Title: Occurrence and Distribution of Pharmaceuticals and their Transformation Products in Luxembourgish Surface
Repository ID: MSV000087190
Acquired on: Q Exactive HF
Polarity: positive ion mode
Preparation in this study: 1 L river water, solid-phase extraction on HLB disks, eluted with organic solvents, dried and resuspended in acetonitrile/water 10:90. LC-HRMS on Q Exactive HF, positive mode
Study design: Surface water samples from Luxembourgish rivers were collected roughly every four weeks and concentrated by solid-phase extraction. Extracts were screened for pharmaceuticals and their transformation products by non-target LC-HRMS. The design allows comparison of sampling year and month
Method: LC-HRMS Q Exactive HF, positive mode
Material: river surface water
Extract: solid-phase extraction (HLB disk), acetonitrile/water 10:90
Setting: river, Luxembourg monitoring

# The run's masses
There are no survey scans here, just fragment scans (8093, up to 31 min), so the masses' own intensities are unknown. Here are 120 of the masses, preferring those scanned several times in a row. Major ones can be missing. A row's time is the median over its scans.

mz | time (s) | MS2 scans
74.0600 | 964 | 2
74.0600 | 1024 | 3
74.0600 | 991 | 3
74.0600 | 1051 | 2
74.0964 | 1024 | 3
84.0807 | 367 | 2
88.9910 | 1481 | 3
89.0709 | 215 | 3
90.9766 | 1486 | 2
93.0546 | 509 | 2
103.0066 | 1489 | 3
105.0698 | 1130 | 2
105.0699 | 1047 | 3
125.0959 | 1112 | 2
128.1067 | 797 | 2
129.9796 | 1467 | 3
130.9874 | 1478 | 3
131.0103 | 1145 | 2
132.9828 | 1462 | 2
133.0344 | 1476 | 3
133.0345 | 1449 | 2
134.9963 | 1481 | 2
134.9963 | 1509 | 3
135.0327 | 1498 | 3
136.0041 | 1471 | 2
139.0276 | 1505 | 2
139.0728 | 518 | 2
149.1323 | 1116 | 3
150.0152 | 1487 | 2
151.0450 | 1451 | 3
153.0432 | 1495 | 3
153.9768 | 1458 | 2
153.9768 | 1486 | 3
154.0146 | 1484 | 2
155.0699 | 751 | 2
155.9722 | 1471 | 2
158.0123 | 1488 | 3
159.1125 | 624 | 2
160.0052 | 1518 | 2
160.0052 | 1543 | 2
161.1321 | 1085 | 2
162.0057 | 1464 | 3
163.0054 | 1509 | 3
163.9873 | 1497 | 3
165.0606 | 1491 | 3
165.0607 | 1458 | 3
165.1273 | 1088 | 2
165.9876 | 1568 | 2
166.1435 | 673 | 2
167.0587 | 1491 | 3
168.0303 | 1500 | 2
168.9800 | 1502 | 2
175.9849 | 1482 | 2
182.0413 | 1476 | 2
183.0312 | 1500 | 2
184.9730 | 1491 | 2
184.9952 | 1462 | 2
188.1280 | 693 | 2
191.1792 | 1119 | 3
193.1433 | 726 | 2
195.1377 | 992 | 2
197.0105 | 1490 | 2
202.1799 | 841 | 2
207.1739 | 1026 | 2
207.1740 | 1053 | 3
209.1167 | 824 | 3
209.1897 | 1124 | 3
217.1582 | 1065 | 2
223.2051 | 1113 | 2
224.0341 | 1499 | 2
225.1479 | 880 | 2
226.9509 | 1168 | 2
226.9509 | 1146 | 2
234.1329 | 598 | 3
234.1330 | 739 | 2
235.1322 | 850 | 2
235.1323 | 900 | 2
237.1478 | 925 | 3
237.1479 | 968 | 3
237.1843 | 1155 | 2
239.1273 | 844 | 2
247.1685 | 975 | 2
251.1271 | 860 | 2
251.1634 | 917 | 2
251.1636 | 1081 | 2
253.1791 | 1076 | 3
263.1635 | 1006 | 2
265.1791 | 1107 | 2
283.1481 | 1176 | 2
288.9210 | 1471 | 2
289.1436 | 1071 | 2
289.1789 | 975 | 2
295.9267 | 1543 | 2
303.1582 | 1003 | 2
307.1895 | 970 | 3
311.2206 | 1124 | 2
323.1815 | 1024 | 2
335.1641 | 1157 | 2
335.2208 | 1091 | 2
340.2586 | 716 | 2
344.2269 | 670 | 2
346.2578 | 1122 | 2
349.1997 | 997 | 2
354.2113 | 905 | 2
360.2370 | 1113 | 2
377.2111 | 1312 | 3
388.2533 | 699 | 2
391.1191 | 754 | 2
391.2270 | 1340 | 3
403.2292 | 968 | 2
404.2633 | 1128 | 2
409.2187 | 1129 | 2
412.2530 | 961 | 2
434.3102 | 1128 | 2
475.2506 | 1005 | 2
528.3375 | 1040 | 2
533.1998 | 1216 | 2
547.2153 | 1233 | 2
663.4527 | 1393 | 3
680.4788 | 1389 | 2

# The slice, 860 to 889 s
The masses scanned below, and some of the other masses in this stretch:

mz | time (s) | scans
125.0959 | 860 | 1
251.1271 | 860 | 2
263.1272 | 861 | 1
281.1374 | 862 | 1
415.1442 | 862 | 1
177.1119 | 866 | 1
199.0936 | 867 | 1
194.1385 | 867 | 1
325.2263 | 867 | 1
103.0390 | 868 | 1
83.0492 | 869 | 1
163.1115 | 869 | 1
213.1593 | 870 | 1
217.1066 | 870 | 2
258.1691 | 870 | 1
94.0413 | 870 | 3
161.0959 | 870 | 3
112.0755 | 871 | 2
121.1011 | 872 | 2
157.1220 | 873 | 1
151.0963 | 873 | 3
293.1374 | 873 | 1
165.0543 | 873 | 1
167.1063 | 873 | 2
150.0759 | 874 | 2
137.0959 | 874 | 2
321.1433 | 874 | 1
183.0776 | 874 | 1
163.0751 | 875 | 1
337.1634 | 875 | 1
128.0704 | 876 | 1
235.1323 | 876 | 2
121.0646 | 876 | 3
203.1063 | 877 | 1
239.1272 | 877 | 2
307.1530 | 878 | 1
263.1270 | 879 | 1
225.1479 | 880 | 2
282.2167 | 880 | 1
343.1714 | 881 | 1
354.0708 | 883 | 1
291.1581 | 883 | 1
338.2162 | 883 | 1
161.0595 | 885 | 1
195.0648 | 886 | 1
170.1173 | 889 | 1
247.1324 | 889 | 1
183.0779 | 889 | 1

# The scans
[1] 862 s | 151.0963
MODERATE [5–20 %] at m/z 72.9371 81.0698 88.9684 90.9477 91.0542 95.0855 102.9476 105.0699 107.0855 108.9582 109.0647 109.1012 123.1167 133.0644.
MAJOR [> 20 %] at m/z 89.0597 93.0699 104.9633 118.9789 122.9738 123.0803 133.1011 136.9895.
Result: C6H15O4+; most likely C6H14O4 as [M+H]+. No structure assigned. Much of the strong signal is not assigned to this ion.

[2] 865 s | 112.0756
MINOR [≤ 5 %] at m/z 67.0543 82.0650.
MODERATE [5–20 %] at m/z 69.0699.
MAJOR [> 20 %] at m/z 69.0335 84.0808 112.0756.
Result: Composition C6H10NO+; not identified further.
Annotated peaks: 112.0756 C6H10NO+ precursor; 84.0808 C5H10N+ (loss of CO); 69.0699 C5H9+ (loss of HNCO); 69.0335 C4H5O+ (loss of C2H5N)

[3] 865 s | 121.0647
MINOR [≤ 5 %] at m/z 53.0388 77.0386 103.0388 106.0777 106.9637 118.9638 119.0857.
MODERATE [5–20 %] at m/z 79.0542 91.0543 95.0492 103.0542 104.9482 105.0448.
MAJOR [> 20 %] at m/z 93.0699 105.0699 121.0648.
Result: Composition C8H9O+; not identified further.
Annotated peaks: 121.0648 C8H9O+ precursor; 103.0542 C8H7+ (loss of H2O); 95.0492 C6H7O+ (loss of C2H2); 93.0699 C7H9+ (loss of CO); 91.0543 C7H7+ (loss of CH2O); 79.0542 C6H7+ (loss of C2H2O); 53.0388 C4H5+ (loss of C4H4O)

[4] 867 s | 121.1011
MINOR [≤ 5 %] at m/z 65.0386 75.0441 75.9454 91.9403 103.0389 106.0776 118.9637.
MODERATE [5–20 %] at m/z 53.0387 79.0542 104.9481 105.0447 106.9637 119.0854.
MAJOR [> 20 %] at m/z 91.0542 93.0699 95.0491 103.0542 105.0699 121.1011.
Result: Composition C9H13+; not identified further.
Annotated peaks: 121.1011 C9H13+ precursor; 105.0699 C8H9+ (loss of CH4); 93.0699 C7H9+ (loss of C2H4); 91.0542 C7H7+ (loss of C2H6); 79.0542 C6H7+ (loss of C3H6); 53.0387 C4H5+ (loss of C5H8)
Structure candidates for C9H14O [M+H-H2O]+, most likely first: 2-methylocta-3,5,7-trien-2-ol, C=CC=CC=CC(C)(C)O: 6%; nona-3,5,7-trien-2-ol, CC=CC=CC=CC(C)O: 6%; 2,6-dimethylhept-5-en-3-yn-2-ol, CC(C)=CC#CC(C)(C)O: 4%; not listed: 84%

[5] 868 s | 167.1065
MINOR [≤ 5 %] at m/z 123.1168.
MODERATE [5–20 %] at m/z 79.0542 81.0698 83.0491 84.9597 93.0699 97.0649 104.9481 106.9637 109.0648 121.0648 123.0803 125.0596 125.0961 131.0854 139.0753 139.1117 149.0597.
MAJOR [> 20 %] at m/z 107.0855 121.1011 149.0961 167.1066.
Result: Composition C10H15O2+; not identified further.
Annotated peaks: 167.1066 C10H15O2+ precursor; 149.0961 C10H13O+ (loss of H2O); 139.1117 C9H15O+ (loss of CO); 139.0753 C8H11O2+ (loss of C2H4); 131.0854 C10H11+ (loss of 2 H2O); 125.0961 C8H13O+ (loss of C2H2O); 125.0596 C7H9O2+ (loss of C3H6); 123.1168 C9H15+ (loss of CO2); 123.0803 C8H11O+ (loss of C2H4O); 121.1011 C9H13+ (loss of CH2O2); 121.0648 C8H9O+ (loss of C2H6O); 109.0648 C7H9O+ (loss of C3H6O); 107.0855 C8H11+ (loss of C2H4O2); 97.0649 C6H9O+ (loss of C4H6O); 93.0699 C7H9+ (loss of C3H6O2); 83.0491 C5H7O+ (loss of C5H8O); 81.0698 C6H9+ (loss of C4H6O2); 79.0542 C6H7+ (loss of C4H8O2)

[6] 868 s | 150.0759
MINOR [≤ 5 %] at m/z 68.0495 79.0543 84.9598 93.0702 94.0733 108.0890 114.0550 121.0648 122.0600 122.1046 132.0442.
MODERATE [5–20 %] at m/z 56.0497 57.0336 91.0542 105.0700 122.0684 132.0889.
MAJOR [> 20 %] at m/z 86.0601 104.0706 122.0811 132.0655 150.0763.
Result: C5H12NO4+; most likely C5H11NO4 as [M+H]+. No structure assigned. Class: Carboxylic acids and derivatives.
Annotated peaks: 150.0763 C5H12NO4+ precursor; 132.0655 C5H10NO3+ (loss of H2O); 122.0811 C4H12NO3+ (loss of CO); 104.0706 C4H10NO2+ (loss of CH2O2); 86.0601 C4H8NO+ (loss of CH2O2 + H2O); 57.0336 C3H5O+ (loss of C2H7NO3); 56.0497 C3H6N+ (loss of C2H6O4)
Structure candidates for C5H11NO4 [M+H]+, most likely first: N-[1,3-dihydroxy-2-(hydroxymethyl)propan-2-yl]formamide, O=CNC(CO)(CO)CO: 48%; N-(2,3,4-trihydroxybutyl)formamide, O=CNCC(O)C(O)CO: 10%; not listed: 42%

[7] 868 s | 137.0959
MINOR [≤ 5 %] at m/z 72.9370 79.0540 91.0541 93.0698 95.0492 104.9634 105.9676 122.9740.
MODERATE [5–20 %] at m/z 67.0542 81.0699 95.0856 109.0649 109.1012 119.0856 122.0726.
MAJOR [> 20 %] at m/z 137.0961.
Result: Composition C9H13O+; not identified further.
Annotated peaks: 137.0961 C9H13O+ precursor; 122.0726 C8H10O+•; 119.0856 C9H11+ (loss of H2O); 109.1012 C8H13+ (loss of CO); 109.0649 C7H9O+ (loss of C2H4); 95.0856 C7H11+ (loss of C2H2O); 95.0492 C6H7O+ (loss of C3H6); 93.0698 C7H9+ (loss of C2H4O); 91.0541 C7H7+ (loss of C2H6O); 81.0699 C6H9+ (loss of C3H4O); 79.0540 C6H7+ (loss of C3H6O); 67.0542 C5H7+ (loss of C4H6O)

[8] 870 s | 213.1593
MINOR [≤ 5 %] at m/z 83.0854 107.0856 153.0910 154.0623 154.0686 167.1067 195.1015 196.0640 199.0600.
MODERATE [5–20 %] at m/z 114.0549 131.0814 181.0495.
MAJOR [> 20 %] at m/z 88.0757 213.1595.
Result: C11H21N2O2+; most likely C11H20N2O2 as [M+H]+. No structure assigned.
Annotated peaks: 213.1595 C11H21N2O2+ precursor; 131.0814 C5H11N2O2+ (loss of C6H10); 114.0549 C5H8NO2+ (loss of C6H13N); 88.0757 C4H10NO+
Structure candidates for C11H20N2O2 [M+H]+, most likely first: N-cyclohexylmorpholine-4-carboxamide, O=C(NC1CCCCC1)N1CCOCC1: 49%; not listed: 51%

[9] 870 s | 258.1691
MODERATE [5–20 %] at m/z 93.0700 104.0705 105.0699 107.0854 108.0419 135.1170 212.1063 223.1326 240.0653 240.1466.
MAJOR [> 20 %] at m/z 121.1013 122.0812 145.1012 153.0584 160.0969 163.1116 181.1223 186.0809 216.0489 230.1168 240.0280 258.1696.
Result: Tentative composition C13H24NO4+. A better scan would help confirm this.
Annotated peaks: 258.1696 C13H24NO4+ precursor; 223.1326 C13H19O3+ (loss of H2O + NH3); 181.1223 C11H17O2+ (loss of C2H7NO2); 163.1116 C11H15O+; 160.0969 C7H14NO3+ (loss of C6H10O); 145.1012 C11H13+; 135.1170 C10H15+; 122.0812 C4H12NO3+; 121.1013 C9H13+; 107.0854 C8H11+; 105.0699 C8H9+; 104.0705 C4H10NO2+; 93.0700 C7H9+
Structure candidates for C13H23NO4 [M+H]+, most likely first: O=C(O)CCCCCCCC(=O)N1CCOCC1 (in silico): 11%; not listed: 89%

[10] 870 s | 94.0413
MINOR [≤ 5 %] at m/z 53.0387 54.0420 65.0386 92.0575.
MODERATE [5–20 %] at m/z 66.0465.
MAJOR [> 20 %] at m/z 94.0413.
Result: Mass differences fit CO to 66.0465. Low-mass fragments fit 65.0386 C5H5+, 53.0387 C4H5+. No formula scored well. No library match.

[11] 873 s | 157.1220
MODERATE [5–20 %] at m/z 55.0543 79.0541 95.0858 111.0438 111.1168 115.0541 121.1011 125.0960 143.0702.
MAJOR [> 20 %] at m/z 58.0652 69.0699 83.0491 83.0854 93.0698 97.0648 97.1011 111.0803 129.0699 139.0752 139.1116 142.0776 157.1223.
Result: C9H17O2+; most likely C9H16O2 as [M+H]+. No structure assigned.
Annotated peaks: 157.1223 C9H17O2+ precursor; 139.1116 C9H15O+ (loss of H2O); 125.0960 C8H13O+ (loss of CH4O); 121.1011 C9H13+ (loss of 2 H2O); 111.1168 C8H15+ (loss of CH2O2); 111.0803 C7H11O+ (loss of C2H6O); 97.1011 C7H13+ (loss of C2H4O2); 97.0648 C6H9O+ (loss of C3H8O); 95.0858 C7H11+ (loss of C2H6O2); 93.0698 C7H9+; 83.0854 C6H11+ (loss of C3H6O2); 83.0491 C5H7O+ (loss of C4H10O); 79.0541 C6H7+; 69.0699 C5H9+ (loss of C4H8O2); 55.0543 C4H7+
Structure candidates for C9H16O2 [M+H]+, most likely first: Delta-nonalactone, CCCCC1CCCC(=O)O1: 4%; Allyl hexanoate, C=CCOC(=O)CCCCC: 4%; not listed: 92%

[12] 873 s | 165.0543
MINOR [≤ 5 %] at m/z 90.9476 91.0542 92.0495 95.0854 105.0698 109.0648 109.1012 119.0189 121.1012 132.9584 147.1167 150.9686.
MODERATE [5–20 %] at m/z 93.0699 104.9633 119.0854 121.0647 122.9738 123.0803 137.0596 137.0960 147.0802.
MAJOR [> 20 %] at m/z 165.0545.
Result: Tentative composition C9H9O3+.

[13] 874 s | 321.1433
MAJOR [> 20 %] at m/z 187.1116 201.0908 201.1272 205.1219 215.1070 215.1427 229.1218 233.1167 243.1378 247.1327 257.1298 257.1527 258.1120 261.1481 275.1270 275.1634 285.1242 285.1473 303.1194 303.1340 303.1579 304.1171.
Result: Mass differences fit NH3 to 304.1171, H2O to 303.1340. No formula scored well. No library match.

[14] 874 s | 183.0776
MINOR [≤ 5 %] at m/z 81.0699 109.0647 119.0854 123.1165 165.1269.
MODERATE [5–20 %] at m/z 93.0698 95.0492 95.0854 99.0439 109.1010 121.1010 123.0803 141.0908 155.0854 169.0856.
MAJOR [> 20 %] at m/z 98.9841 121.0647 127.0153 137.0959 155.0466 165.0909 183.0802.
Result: [M+H]+ of C6H15O4P; probably Triethyl phosphate, CCOP(=O)(OCC)OCC or a near isomer.
Annotated peaks: 183.0802 C6H16O4P+ precursor; 155.0466 C4H12O4P+ (loss of C2H4); 127.0153 C2H8O4P+ (loss of C4H8); 98.9841 H4O4P+ (loss of C6H12); 95.0492 C6H7O+; 81.0699 C6H9+
Structure candidates for C6H15O4P [M+H]+, most likely first: Triethyl phosphate, CCOP(=O)(OCC)OCC: 49%; not listed: 51%

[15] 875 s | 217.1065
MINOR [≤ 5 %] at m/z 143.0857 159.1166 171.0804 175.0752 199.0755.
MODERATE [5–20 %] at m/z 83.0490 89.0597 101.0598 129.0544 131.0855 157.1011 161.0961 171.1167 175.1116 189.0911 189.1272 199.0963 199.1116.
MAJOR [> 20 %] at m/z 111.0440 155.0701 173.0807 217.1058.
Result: C10H17O5+; most likely C10H16O5 as [M+H]+. No structure assigned.
Annotated peaks: 217.1058 C10H17O5+ precursor; 199.0963 C10H15O4+ (loss of H2O); 173.0807 C8H13O4+ (loss of C2H4O); 155.0701 C8H11O3+ (loss of C2H6O2); 129.0544 C6H9O3+ (loss of C4H8O2); 111.0440 C6H7O2+; 101.0598 C5H9O2+; 89.0597 C4H9O2+; 83.0490 C5H7O+

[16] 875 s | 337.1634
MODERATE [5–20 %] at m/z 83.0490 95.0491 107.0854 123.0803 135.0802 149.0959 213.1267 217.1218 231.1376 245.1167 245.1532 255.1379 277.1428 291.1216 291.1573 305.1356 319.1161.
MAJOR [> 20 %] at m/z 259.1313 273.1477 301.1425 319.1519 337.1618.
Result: Mass differences fit H2O to 319.1519, 2 H2O to 301.1425, CH2O2 to 291.1573, CH2O2 + H2O to 273.1477. Low-mass fragments fit 149.0959 C10H13O+, 135.0802 C9H11O+, 123.0803 C8H11O+, 107.0854 C8H11+, 95.0491 C6H7O+, 83.0490 C5H7O+. No formula scored well. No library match.

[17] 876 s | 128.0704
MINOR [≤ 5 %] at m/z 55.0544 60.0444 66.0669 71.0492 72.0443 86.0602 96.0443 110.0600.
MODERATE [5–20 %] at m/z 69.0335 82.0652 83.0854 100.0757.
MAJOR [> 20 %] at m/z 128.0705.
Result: Mass differences fit H2O to 110.0600, CO to 100.0757, CH2O2 to 82.0652. Low-mass fragments fit 110.0600 C6H8NO+, 100.0757 C5H10NO+, 96.0443 C5H6NO+, 86.0602 C4H8NO+, 82.0652 C5H8N+, 72.0443 C3H6NO+, 71.0492 C4H7O+, 69.0335 C4H5O+, 60.0444 C2H6NO+, 55.0544 C4H7+. No formula scored well. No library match.

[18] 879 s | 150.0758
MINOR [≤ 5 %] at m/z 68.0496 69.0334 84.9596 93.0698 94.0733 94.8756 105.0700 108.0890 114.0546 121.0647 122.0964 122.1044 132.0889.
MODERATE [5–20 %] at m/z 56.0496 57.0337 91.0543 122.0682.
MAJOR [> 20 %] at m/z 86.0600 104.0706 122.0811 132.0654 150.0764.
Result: C5H12NO4+; most likely C5H11NO4 as [M+H]+. No structure assigned. Class: Carboxylic acids and derivatives.
Annotated peaks: 150.0764 C5H12NO4+ precursor; 132.0654 C5H10NO3+ (loss of H2O); 122.0811 C4H12NO3+ (loss of CO); 104.0706 C4H10NO2+ (loss of CH2O2); 86.0600 C4H8NO+ (loss of CH2O2 + H2O); 57.0337 C3H5O+ (loss of C2H7NO3); 56.0496 C3H6N+ (loss of C2H6O4)
Structure candidates for C5H11NO4 [M+H]+, most likely first: N-[1,3-dihydroxy-2-(hydroxymethyl)propan-2-yl]formamide, O=CNC(CO)(CO)CO: 48%; N-(2,3,4-trihydroxybutyl)formamide, O=CNCC(O)C(O)CO: 10%; not listed: 42%

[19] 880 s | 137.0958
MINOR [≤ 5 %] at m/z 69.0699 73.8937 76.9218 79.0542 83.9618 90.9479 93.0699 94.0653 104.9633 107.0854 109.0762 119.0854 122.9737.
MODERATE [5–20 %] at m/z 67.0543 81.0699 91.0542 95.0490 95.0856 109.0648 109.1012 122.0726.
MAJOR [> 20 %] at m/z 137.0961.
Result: Composition C9H13O+; not identified further.
Annotated peaks: 137.0961 C9H13O+ precursor; 122.0726 C8H10O+•; 119.0854 C9H11+ (loss of H2O); 109.1012 C8H13+ (loss of CO); 109.0648 C7H9O+ (loss of C2H4); 107.0854 C8H11+ (loss of CH2O); 95.0856 C7H11+ (loss of C2H2O); 95.0490 C6H7O+ (loss of C3H6); 93.0699 C7H9+ (loss of C2H4O); 91.0542 C7H7+ (loss of C2H6O); 81.0699 C6H9+ (loss of C3H4O); 79.0542 C6H7+ (loss of C3H6O); 69.0699 C5H9+ (loss of C4H4O); 67.0543 C5H7+ (loss of C4H6O)

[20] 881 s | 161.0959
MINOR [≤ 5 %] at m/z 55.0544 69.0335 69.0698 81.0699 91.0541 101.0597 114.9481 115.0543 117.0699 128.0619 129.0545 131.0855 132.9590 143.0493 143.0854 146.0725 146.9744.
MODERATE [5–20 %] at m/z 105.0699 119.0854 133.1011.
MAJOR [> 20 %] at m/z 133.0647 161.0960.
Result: Composition C11H13O+; not identified further.
Annotated peaks: 161.0960 C11H13O+ precursor; 146.0725 C10H10O+•; 143.0854 C11H11+ (loss of H2O); 133.1011 C10H13+ (loss of CO); 133.0647 C9H9O+ (loss of C2H4); 119.0854 C9H11+ (loss of C2H2O); 117.0699 C9H9+ (loss of C2H4O); 105.0699 C8H9+ (loss of C3H4O); 91.0541 C7H7+ (loss of C4H6O)

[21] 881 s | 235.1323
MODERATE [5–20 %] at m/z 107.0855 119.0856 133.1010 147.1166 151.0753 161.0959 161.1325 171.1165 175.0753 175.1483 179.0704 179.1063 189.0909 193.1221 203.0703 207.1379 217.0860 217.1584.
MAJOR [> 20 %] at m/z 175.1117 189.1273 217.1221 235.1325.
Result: Composition C14H19O3+; not identified further.
Annotated peaks: 235.1325 C14H19O3+ precursor; 217.1221 C14H17O2+ (loss of H2O); 207.1379 C13H19O2+ (loss of CO); 193.1221 C12H17O2+ (loss of C2H2O); 189.1273 C13H17O+ (loss of CH2O2); 189.0909 C12H13O2+ (loss of C2H6O); 179.1063 C11H15O2+ (loss of C3H4O); 179.0704 C10H11O3+ (loss of C4H8); 175.1117 C12H15O+ (loss of C2H4O2); 175.0753 C11H11O2+ (loss of C3H8O); 171.1165 C13H15+ (loss of CH2O2 + H2O); 161.1325 C12H17+ (loss of C2H2O3); 161.0959 C11H13O+ (loss of C3H6O2); 151.0753 C9H11O2+ (loss of C5H8O); 147.1166 C11H15+ (loss of C3H4O3); 133.1010 C10H13+; 119.0856 C9H11+; 107.0855 C8H11+

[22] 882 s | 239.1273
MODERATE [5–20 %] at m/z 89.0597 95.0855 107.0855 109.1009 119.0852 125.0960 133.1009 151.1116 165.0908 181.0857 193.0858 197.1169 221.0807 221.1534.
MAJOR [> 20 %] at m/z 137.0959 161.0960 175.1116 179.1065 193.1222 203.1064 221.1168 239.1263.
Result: C13H19O4+; most likely C13H18O4 as [M+H]+. No structure assigned.
Annotated peaks: 239.1263 C13H19O4+ precursor; 221.1168 C13H17O3+ (loss of H2O); 203.1064 C13H15O2+ (loss of 2 H2O); 197.1169 C11H17O3+ (loss of C2H2O); 193.1222 C12H17O2+ (loss of CH2O2); 193.0858 C11H13O3+ (loss of C2H6O); 181.0857 C10H13O3+ (loss of C3H6O); 179.1065 C11H15O2+ (loss of C2H4O2); 175.1116 C12H15O+ (loss of CH2O2 + H2O); 165.0908 C10H13O2+ (loss of C3H6O2); 161.0960 C11H13O+ (loss of C2H6O3); 151.1116 C10H15O+ (loss of C3H4O3); 137.0959 C9H13O+; 133.1009 C10H13+; 125.0960 C8H13O+; 119.0852 C9H11+; 109.1009 C8H13+; 107.0855 C8H11+; 95.0855 C7H11+; 89.0597 C4H9O2+

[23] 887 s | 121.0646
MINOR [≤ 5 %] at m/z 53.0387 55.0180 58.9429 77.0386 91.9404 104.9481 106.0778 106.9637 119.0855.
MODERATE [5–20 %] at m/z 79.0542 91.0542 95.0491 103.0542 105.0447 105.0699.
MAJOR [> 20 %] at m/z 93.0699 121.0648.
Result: Composition C8H9O+; not identified further.
Annotated peaks: 121.0648 C8H9O+ precursor; 103.0542 C8H7+ (loss of H2O); 95.0491 C6H7O+ (loss of C2H2); 93.0699 C7H9+ (loss of CO); 91.0542 C7H7+ (loss of CH2O); 79.0542 C6H7+ (loss of C2H2O); 53.0387 C4H5+ (loss of C4H4O)

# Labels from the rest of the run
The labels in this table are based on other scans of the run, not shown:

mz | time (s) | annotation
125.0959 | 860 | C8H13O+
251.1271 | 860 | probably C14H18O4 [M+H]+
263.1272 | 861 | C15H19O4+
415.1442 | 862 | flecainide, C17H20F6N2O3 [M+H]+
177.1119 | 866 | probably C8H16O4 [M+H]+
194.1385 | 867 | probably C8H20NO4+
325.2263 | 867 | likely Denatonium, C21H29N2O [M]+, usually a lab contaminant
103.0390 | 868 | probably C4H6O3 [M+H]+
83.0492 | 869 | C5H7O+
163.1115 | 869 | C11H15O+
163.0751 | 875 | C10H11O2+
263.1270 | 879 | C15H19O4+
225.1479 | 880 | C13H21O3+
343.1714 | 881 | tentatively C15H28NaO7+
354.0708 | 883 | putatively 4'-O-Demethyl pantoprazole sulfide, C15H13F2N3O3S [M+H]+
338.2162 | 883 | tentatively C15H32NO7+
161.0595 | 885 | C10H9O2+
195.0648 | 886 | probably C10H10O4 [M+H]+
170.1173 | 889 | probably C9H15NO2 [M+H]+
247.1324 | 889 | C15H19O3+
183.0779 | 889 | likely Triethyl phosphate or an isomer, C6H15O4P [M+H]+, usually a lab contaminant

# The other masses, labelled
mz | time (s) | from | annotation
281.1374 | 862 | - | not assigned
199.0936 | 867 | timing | probably [M+Na]+ of the molecule that gives 177.1119 (C8H16O4)
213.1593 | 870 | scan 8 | probably C11H20N2O2 [M+H]+
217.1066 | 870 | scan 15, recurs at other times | probably C10H16O5 [M+H]+ (perhaps background, or a peak's tail)
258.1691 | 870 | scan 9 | tentatively C13H24NO4+
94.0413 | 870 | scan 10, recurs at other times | not assigned (perhaps background, or a peak's tail)
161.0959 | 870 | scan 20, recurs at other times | C11H13O+ (perhaps background, or a peak's tail)
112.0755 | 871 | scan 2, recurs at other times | C6H10NO+ (perhaps background, or a peak's tail)
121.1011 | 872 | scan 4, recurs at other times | C9H13+ (perhaps background, or a peak's tail)
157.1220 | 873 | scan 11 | probably C9H16O2 [M+H]+
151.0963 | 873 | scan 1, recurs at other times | probably C6H14O4 [M+H]+ (the spectrum may be mixed) (perhaps background, or a peak's tail)
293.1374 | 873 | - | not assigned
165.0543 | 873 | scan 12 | tentatively C9H9O3+
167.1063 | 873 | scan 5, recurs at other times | C10H15O2+ (perhaps background, or a peak's tail)
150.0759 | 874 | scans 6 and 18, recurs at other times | probably C5H11NO4 [M+H]+ (perhaps background, or a peak's tail)
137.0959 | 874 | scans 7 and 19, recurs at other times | C9H13O+ (perhaps background, or a peak's tail)
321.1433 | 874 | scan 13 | not assigned
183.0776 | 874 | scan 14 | likely Triethyl phosphate or an isomer, C6H15O4P [M+H]+, usually a lab contaminant
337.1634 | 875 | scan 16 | not assigned
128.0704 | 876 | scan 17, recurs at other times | not assigned (perhaps background, or a peak's tail)
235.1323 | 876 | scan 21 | C14H19O3+
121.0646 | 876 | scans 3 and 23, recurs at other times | C8H9O+ (perhaps background, or a peak's tail)
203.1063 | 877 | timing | probably [M+H-2H2O]+ of the molecule that gives 239.1272 (C13H18O4)
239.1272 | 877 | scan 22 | probably C13H18O4 [M+H]+
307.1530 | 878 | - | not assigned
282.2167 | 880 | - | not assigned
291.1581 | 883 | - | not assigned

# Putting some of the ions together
- At 866 s, 2 masses probably come from one molecule, C8H16O4: 177.1119 [M+H]+ and 199.0936 [M+Na]+.
- At 877 s, 2 masses probably come from one molecule, C13H18O4: 239.1272 [M+H]+ and 203.1063 [M+H-2H2O]+.